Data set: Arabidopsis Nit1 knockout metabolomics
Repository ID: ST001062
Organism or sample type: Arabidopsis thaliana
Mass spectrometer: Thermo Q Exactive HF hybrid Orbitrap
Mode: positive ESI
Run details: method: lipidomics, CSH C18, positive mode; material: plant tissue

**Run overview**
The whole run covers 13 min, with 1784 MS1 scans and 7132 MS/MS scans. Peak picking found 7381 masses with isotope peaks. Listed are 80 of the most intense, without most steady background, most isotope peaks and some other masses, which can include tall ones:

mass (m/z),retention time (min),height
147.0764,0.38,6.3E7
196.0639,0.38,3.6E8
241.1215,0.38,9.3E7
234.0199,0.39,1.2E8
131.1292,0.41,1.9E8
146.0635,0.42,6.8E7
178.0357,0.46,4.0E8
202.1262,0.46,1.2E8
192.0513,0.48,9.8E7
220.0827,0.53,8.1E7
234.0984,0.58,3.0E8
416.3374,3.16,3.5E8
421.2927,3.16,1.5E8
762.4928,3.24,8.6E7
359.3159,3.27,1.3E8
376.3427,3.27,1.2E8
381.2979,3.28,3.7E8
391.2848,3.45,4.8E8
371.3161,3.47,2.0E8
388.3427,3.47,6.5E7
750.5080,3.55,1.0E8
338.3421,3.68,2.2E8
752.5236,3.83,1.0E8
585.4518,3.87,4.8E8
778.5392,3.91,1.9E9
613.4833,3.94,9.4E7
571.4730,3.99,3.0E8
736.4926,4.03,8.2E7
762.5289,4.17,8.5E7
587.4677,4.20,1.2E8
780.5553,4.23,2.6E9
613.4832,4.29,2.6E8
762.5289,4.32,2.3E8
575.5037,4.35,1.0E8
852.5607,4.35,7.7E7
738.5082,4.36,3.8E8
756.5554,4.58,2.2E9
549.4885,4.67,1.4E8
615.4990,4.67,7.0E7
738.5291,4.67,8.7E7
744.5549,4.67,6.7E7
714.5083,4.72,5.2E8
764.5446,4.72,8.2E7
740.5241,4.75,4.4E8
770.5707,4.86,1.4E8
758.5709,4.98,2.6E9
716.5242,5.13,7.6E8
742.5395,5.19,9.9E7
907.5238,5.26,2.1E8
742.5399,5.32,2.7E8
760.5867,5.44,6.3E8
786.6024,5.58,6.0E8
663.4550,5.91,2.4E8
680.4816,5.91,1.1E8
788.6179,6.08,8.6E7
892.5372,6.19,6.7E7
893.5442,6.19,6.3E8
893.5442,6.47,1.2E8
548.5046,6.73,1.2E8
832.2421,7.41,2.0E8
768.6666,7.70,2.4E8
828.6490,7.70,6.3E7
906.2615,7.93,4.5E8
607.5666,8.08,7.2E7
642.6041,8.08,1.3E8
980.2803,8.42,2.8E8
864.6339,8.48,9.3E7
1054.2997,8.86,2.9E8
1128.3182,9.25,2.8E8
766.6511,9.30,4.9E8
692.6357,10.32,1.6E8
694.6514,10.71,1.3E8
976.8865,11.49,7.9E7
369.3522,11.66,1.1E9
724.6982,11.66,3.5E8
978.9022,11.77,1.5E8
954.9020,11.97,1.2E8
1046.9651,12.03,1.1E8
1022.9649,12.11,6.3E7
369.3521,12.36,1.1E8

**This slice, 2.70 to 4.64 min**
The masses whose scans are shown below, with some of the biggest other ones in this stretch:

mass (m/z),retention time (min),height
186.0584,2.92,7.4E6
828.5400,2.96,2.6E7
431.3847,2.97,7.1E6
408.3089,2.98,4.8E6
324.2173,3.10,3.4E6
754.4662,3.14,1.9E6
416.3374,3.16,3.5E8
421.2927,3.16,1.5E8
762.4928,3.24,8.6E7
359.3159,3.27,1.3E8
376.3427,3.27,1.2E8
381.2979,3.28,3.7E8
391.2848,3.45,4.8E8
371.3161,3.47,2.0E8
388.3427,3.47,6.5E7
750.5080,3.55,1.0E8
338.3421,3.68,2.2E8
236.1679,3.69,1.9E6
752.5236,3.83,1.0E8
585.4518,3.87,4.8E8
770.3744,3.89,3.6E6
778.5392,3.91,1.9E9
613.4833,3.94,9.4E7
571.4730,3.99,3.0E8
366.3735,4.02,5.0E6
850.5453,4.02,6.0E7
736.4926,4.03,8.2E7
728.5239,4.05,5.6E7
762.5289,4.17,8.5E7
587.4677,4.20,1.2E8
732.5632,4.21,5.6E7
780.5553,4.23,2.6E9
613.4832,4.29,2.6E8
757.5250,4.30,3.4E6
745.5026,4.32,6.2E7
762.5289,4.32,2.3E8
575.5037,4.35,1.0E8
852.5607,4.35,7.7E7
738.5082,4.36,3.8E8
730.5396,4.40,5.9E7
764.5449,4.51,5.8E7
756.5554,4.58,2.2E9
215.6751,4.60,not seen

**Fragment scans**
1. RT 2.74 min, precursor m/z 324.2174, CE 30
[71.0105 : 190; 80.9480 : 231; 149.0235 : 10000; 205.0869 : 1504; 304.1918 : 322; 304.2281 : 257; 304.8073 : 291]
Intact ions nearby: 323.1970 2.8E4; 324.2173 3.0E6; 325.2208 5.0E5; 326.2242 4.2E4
C18H30NO4+; most likely C18H26O4 as [M+NH4]+. No structure assigned.
Peak assignments:
- 149.0235: C8H5O3+
Structure candidates for C18H26O4 [M+NH4]+, most likely first:
- 1-O-butyl 2-O-hexyl benzene-1,2-dicarboxylate, CCCCCCOC(=O)c1ccccc1C(=O)OCCCC, p=0.12
- something else, p=0.88

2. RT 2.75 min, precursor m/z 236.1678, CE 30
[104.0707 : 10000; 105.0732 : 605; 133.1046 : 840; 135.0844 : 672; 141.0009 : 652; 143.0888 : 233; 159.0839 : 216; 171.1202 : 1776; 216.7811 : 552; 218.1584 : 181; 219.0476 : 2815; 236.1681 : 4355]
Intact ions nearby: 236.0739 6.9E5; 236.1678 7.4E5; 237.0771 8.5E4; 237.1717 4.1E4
Tentative formulas, best first: C11H26NO2S+, score 0.79. Top candidate: [M+H]+ of C11H25NO2S. Assuming C11H26NO2S+: assigned ions: 171.1202 C10H19S+, 135.0844 C6H15OS+, 133.1046 C7H17S+, 104.0707 C4H10NO2+.

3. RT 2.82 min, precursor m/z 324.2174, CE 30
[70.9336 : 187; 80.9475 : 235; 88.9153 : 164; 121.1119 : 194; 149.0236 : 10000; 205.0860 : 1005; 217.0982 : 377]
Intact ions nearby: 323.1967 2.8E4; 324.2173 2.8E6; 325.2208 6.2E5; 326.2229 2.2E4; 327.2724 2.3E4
C18H30NO4+; most likely C18H26O4 as [M+NH4]+. No structure assigned.
Peak assignments:
- 149.0236: C8H5O3+
Structure candidates for C18H26O4 [M+NH4]+, most likely first:
- 1-O-butyl 2-O-hexyl benzene-1,2-dicarboxylate, CCCCCCOC(=O)c1ccccc1C(=O)OCCCC, p=0.12
- something else, p=0.88

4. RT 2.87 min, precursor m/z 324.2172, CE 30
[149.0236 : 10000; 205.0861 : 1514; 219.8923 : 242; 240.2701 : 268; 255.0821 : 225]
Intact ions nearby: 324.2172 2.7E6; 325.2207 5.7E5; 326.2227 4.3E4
[M+NH4]+ of C18H26O4; a weak lead is 2-O-(3-methylbutyl) 1-O-pentyl benzene-1,2-dicarboxylate, CCCCCOC(=O)c1ccccc1C(=O)OCCC(C)C or something close to it.
Peak assignments:
- 149.0236: C8H5O3+

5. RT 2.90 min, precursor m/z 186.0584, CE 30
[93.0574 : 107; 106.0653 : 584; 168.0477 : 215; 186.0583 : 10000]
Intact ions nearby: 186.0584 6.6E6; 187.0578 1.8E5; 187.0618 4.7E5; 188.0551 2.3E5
Tentative composition C8H12NO2S+. This spectrum alone may not be enough to confirm it.
Peak assignments:
- 186.0583: C8H12NO2S+ precursor
- 168.0477: C8H10NOS+ (loss of H2O)
- 106.0653: C7H8N+ (loss of CH4O2S)
- 93.0574: C6H7N+•

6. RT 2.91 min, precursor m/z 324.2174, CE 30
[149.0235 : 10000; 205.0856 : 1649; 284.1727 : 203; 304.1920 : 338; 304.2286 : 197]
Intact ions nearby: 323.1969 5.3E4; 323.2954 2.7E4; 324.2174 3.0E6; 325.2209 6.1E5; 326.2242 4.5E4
Likely Dipentyl phthalate, CCCCCOC(=O)c1ccccc1C(=O)OCCCCC or a close isomer (C18H26O4, [M+NH4]+).
Peak assignments:
- 149.0235: C8H5O3+

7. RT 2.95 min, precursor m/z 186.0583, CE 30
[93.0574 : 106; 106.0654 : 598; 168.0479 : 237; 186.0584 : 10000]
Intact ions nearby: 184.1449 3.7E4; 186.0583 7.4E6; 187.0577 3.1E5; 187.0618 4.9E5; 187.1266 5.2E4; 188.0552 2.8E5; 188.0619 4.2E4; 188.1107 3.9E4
Tentative composition C8H12NO2S+. This spectrum alone may not be enough to confirm it.
Peak assignments:
- 186.0584: C8H12NO2S+ precursor
- 168.0479: C8H10NOS+ (loss of H2O)
- 106.0654: C7H8N+ (loss of CH4O2S)
- 93.0574: C6H7N+•

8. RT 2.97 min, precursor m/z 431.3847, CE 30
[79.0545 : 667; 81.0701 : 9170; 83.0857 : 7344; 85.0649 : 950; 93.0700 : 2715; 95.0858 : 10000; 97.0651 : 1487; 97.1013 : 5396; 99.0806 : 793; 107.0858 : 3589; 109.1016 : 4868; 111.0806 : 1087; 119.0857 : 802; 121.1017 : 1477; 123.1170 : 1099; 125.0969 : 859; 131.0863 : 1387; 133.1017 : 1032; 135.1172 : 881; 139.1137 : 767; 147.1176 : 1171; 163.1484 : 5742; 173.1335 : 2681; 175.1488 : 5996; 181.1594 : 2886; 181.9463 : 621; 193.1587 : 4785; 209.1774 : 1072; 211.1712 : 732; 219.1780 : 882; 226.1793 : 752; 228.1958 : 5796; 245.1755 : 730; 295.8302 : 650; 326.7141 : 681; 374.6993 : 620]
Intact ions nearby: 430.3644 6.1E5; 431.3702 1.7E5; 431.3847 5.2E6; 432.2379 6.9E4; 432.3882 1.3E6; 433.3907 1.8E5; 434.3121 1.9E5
Tentative formulas, best first: C24H51N2O4+, score 0.75. Assuming C24H51N2O4+: assigned ions: 245.1755 C13H25O4+, 228.1958 C13H26NO2+, 193.1587 C13H21O+, 181.1594 C12H21O+, 175.1488 C13H19+, 173.1335 C13H17+, 163.1484 C12H19+, 147.1176 C11H15+, 135.1172 C10H15+, 133.1017 C10H13+, 131.0863 C10H11+, 125.0969 C8H13O+, 123.1170 C9H15+, 121.1017 C9H13+, 119.0857 C9H11+, 111.0806 C7H11O+, 109.1016 C8H13+, 107.0858 C8H11+, 99.0806 C6H11O+, 97.1013 C7H13+, 97.0651 C6H9O+, 95.0858 C7H11+, 93.0700 C7H9+, 85.0649 C5H9O+, 83.0857 C6H11+, 81.0701 C6H9+, 79.0545 C6H7+.

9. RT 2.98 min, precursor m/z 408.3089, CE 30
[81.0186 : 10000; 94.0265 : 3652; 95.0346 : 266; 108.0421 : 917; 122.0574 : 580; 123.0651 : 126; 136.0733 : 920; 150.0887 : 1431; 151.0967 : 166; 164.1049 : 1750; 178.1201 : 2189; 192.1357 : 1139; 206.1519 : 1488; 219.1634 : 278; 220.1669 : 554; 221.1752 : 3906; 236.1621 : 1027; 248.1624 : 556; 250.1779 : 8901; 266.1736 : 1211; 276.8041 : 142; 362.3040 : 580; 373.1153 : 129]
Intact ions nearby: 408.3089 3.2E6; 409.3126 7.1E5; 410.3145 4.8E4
Tentative formulas, best first: C22H43NNaO4+, score 0.10.

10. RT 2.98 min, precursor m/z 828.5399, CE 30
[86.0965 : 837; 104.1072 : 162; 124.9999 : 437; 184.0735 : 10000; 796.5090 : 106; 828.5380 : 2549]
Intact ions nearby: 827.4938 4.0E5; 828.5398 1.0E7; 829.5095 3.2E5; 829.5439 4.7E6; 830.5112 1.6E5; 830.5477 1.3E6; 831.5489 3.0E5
Probably PC 36:5;O3, C44H78NO11P, as [M+H]+.
Peak assignments:
- 828.5380: C44H79NO11P+ precursor
- 184.0735: C5H15NO4P+
- 124.9999: C2H6O4P+
- 86.0965: C5H12N+

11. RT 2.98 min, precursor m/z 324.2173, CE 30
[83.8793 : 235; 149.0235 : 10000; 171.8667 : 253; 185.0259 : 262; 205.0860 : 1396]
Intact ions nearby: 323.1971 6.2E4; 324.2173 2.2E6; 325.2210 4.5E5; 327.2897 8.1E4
[M+NH4]+ of C18H26O4; a weak lead is Dipentyl phthalate, CCCCCOC(=O)c1ccccc1C(=O)OCCCCC or something close to it.
Peak assignments:
- 149.0235: C8H5O3+
Structure candidates for C18H26O4 [M+NH4]+, most likely first:
- Dipentyl phthalate, CCCCCOC(=O)c1ccccc1C(=O)OCCCCC, p=0.11
- something else, p=0.89

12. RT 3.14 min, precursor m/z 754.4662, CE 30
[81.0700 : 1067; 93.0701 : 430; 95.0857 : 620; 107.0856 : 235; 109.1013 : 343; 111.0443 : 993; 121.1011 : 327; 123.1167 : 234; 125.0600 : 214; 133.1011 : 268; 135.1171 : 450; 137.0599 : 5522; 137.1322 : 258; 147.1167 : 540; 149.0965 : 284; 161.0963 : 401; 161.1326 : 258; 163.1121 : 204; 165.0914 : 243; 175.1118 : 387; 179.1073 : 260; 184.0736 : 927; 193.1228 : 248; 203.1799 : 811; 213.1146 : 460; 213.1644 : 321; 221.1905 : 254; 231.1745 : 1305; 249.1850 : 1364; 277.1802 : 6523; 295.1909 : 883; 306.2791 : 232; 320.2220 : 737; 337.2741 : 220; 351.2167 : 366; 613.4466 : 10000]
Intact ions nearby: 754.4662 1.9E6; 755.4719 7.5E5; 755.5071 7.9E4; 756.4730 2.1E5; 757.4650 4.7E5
Tentative composition C40H69NO10P+.
Peak assignments:
- 613.4466: C38H61O6+ (loss of C2H8NO4P)
- 320.2220: C19H30NO3+
- 295.1909: C17H27O4+
- 277.1802: C17H25O3+
- 249.1850: C16H25O2+
- 231.1745: C16H23O+
- 203.1799: C15H23+
- 184.0736: C5H15NO4P+
- 161.0963: C11H13O+
- 147.1167: C11H15+
- 137.0599: C8H9O2+
- 135.1171: C10H15+
- 111.0443: C6H7O2+
- 95.0857: C7H11+
- 93.0701: C7H9+
- 81.0700: C6H9+

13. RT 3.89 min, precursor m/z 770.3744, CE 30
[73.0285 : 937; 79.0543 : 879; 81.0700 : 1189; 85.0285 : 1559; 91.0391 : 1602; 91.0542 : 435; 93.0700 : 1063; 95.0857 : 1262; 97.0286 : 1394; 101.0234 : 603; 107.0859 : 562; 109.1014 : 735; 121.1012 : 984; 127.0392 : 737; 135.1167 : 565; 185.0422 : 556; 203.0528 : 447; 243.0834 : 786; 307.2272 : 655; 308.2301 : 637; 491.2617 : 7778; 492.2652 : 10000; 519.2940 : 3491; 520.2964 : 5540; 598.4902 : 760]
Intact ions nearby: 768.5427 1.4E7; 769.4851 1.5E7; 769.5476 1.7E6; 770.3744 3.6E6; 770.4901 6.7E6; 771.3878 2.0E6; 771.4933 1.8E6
Small ions: 135.1167 C10H15+, 127.0392 C6H7O3+, 121.1012 C9H13+, 109.1014 C8H13+, 107.0859 C8H11+, 101.0234 C4H5O3+, 97.0286 C5H5O2+, 95.0857 C7H11+, 93.0700 C7H9+, 91.0391 C3H7O3+, 85.0285 C4H5O2+, 81.0700 C6H9+, 79.0543 C6H7+, 73.0285 C3H5O2+. The spectrum may be mixed.

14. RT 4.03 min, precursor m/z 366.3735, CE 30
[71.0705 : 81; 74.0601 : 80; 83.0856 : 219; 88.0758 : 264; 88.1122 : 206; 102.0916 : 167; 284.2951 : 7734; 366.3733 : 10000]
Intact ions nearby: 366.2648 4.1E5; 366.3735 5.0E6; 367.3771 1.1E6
[M+H]+ of C24H47NO; a weak lead is N-cyclohexyloctadecanamide, CCCCCCCCCCCCCCCCCC(=O)NC1CCCCC1 or something close to it.
Peak assignments:
- 366.3733: C24H48NO+ precursor
- 284.2951: C18H38NO+ (loss of C6H10)

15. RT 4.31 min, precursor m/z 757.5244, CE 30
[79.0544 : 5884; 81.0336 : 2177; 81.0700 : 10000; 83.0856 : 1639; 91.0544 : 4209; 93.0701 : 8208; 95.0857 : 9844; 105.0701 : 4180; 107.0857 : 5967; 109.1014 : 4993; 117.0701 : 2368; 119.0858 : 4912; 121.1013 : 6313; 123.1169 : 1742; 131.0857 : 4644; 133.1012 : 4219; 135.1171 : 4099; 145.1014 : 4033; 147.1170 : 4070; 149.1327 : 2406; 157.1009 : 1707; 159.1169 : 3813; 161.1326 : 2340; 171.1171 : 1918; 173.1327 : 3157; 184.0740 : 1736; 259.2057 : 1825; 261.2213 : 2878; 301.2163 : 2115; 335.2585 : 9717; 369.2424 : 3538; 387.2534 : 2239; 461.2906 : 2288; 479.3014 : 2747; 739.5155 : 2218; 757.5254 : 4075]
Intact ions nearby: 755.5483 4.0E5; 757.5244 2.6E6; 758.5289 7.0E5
Tentative formulas, best first: C38H78O12P+, score 0.58; C45H73O9+, score 0.30; C43H74NaO9+, score 0.10. Top candidate: [M+H]+ of C38H77O12P. Assuming C38H78O12P+: fragments: 387.2534 C24H35O4+, 369.2424 C24H33O3+, 335.2585 C21H35O3+, 301.2163 C20H29O2+, 261.2213 C18H29O+, 259.2057 C18H27O+, 173.1327 C13H17+, 171.1171 C13H15+, 161.1326 C12H17+, 159.1169 C12H15+, 157.1009 C12H13+, 149.1327 C11H17+, 147.1170 C11H15+, 145.1014 C11H13+, 135.1171 C10H15+, 133.1012 C10H13+, 131.0857 C10H11+, 123.1169 C9H15+, 121.1013 C9H13+, 119.0858 C9H11+, 117.0701 C9H9+, 109.1014 C8H13+, 107.0857 C8H11+, 105.0701 C8H9+, 95.0857 C7H11+, 93.0701 C7H9+, 91.0544 C7H7+, 83.0856 C6H11+, 81.0700 C6H9+, 81.0336 C5H5O+, 79.0544 C6H7+.

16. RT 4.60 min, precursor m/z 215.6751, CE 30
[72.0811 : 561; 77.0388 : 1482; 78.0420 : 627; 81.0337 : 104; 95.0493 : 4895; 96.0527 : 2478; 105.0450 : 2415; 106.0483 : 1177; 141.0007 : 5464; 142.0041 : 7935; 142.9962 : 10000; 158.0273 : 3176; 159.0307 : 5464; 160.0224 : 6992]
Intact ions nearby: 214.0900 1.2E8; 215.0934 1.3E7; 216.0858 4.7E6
No annotation.

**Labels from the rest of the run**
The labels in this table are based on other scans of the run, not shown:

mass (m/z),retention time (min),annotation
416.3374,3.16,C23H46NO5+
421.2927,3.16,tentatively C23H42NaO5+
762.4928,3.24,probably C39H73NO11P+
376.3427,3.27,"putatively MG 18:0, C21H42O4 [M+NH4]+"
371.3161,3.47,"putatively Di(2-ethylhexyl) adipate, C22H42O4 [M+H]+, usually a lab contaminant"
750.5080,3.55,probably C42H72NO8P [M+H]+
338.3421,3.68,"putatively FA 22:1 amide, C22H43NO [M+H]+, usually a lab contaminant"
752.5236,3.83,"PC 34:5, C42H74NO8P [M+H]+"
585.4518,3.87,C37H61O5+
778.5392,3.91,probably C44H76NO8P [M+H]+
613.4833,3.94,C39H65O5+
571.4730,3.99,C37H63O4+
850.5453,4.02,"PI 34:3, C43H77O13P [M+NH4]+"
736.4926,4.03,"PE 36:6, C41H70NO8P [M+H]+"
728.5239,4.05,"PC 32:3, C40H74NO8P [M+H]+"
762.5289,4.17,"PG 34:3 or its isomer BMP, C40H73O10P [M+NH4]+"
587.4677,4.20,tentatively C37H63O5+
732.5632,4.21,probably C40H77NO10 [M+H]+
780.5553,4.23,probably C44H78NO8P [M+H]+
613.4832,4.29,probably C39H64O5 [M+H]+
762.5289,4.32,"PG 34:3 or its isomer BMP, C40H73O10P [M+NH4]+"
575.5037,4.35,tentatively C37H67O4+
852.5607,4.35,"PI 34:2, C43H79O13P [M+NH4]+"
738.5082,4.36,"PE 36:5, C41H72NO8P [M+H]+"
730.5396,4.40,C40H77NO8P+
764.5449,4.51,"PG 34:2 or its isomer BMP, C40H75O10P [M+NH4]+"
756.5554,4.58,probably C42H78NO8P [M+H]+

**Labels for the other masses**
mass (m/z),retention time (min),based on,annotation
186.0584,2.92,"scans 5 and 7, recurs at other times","tentatively C8H12NO2S+ (perhaps background, or a peak's tail)"
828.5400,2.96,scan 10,"likely PC 36:5;O3, C44H78NO11P [M+H]+"
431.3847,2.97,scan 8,unknown
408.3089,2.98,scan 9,unknown
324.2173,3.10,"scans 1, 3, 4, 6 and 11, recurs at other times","likely Dipentyl phthalate or an isomer, C18H26O4 [M+NH4]+, usually a lab contaminant (perhaps background, or a peak's tail)"
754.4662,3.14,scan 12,tentatively C40H69NO10P+
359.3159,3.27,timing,probably [M+H]+ of the molecule that gives 376.3427 (putatively MG 18:0)
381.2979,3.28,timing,probably [M+Na]+ of the molecule that gives 376.3427 (putatively MG 18:0)
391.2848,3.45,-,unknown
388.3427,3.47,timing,"probably [M+NH4]+ of the molecule that gives 371.3161 (putatively Di(2-ethylhexyl) adipate), usually a lab contaminant"
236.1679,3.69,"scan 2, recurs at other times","unknown (perhaps background, or a peak's tail)"
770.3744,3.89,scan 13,unknown
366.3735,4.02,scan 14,"tentatively N-cyclohexyloctadecanamide or an isomer, C24H47NO [M+H]+, usually a lab contaminant"
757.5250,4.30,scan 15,unknown
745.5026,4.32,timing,probably [M+H]+ of the molecule that gives 762.5289 (PG 34:3 or its isomer BMP)
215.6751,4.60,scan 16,unknown

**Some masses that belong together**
- At 3.27 min, 3 masses probably come from one molecule, putatively MG 18:0 (C21H42O4): 376.3427 [M+NH4]+, 359.3159 [M+H]+ and 381.2979 [M+Na]+.
- At 3.47 min, 2 masses probably come from one molecule, putatively Di(2-ethylhexyl) adipate (C22H42O4), usually a lab contaminant: 371.3161 [M+H]+ and 388.3427 [M+NH4]+.
- At 4.32 min, 2 masses probably come from one molecule, PG 34:3 or its isomer BMP (C40H73O10P): 762.5289 [M+NH4]+ and 745.5026 [M+H]+.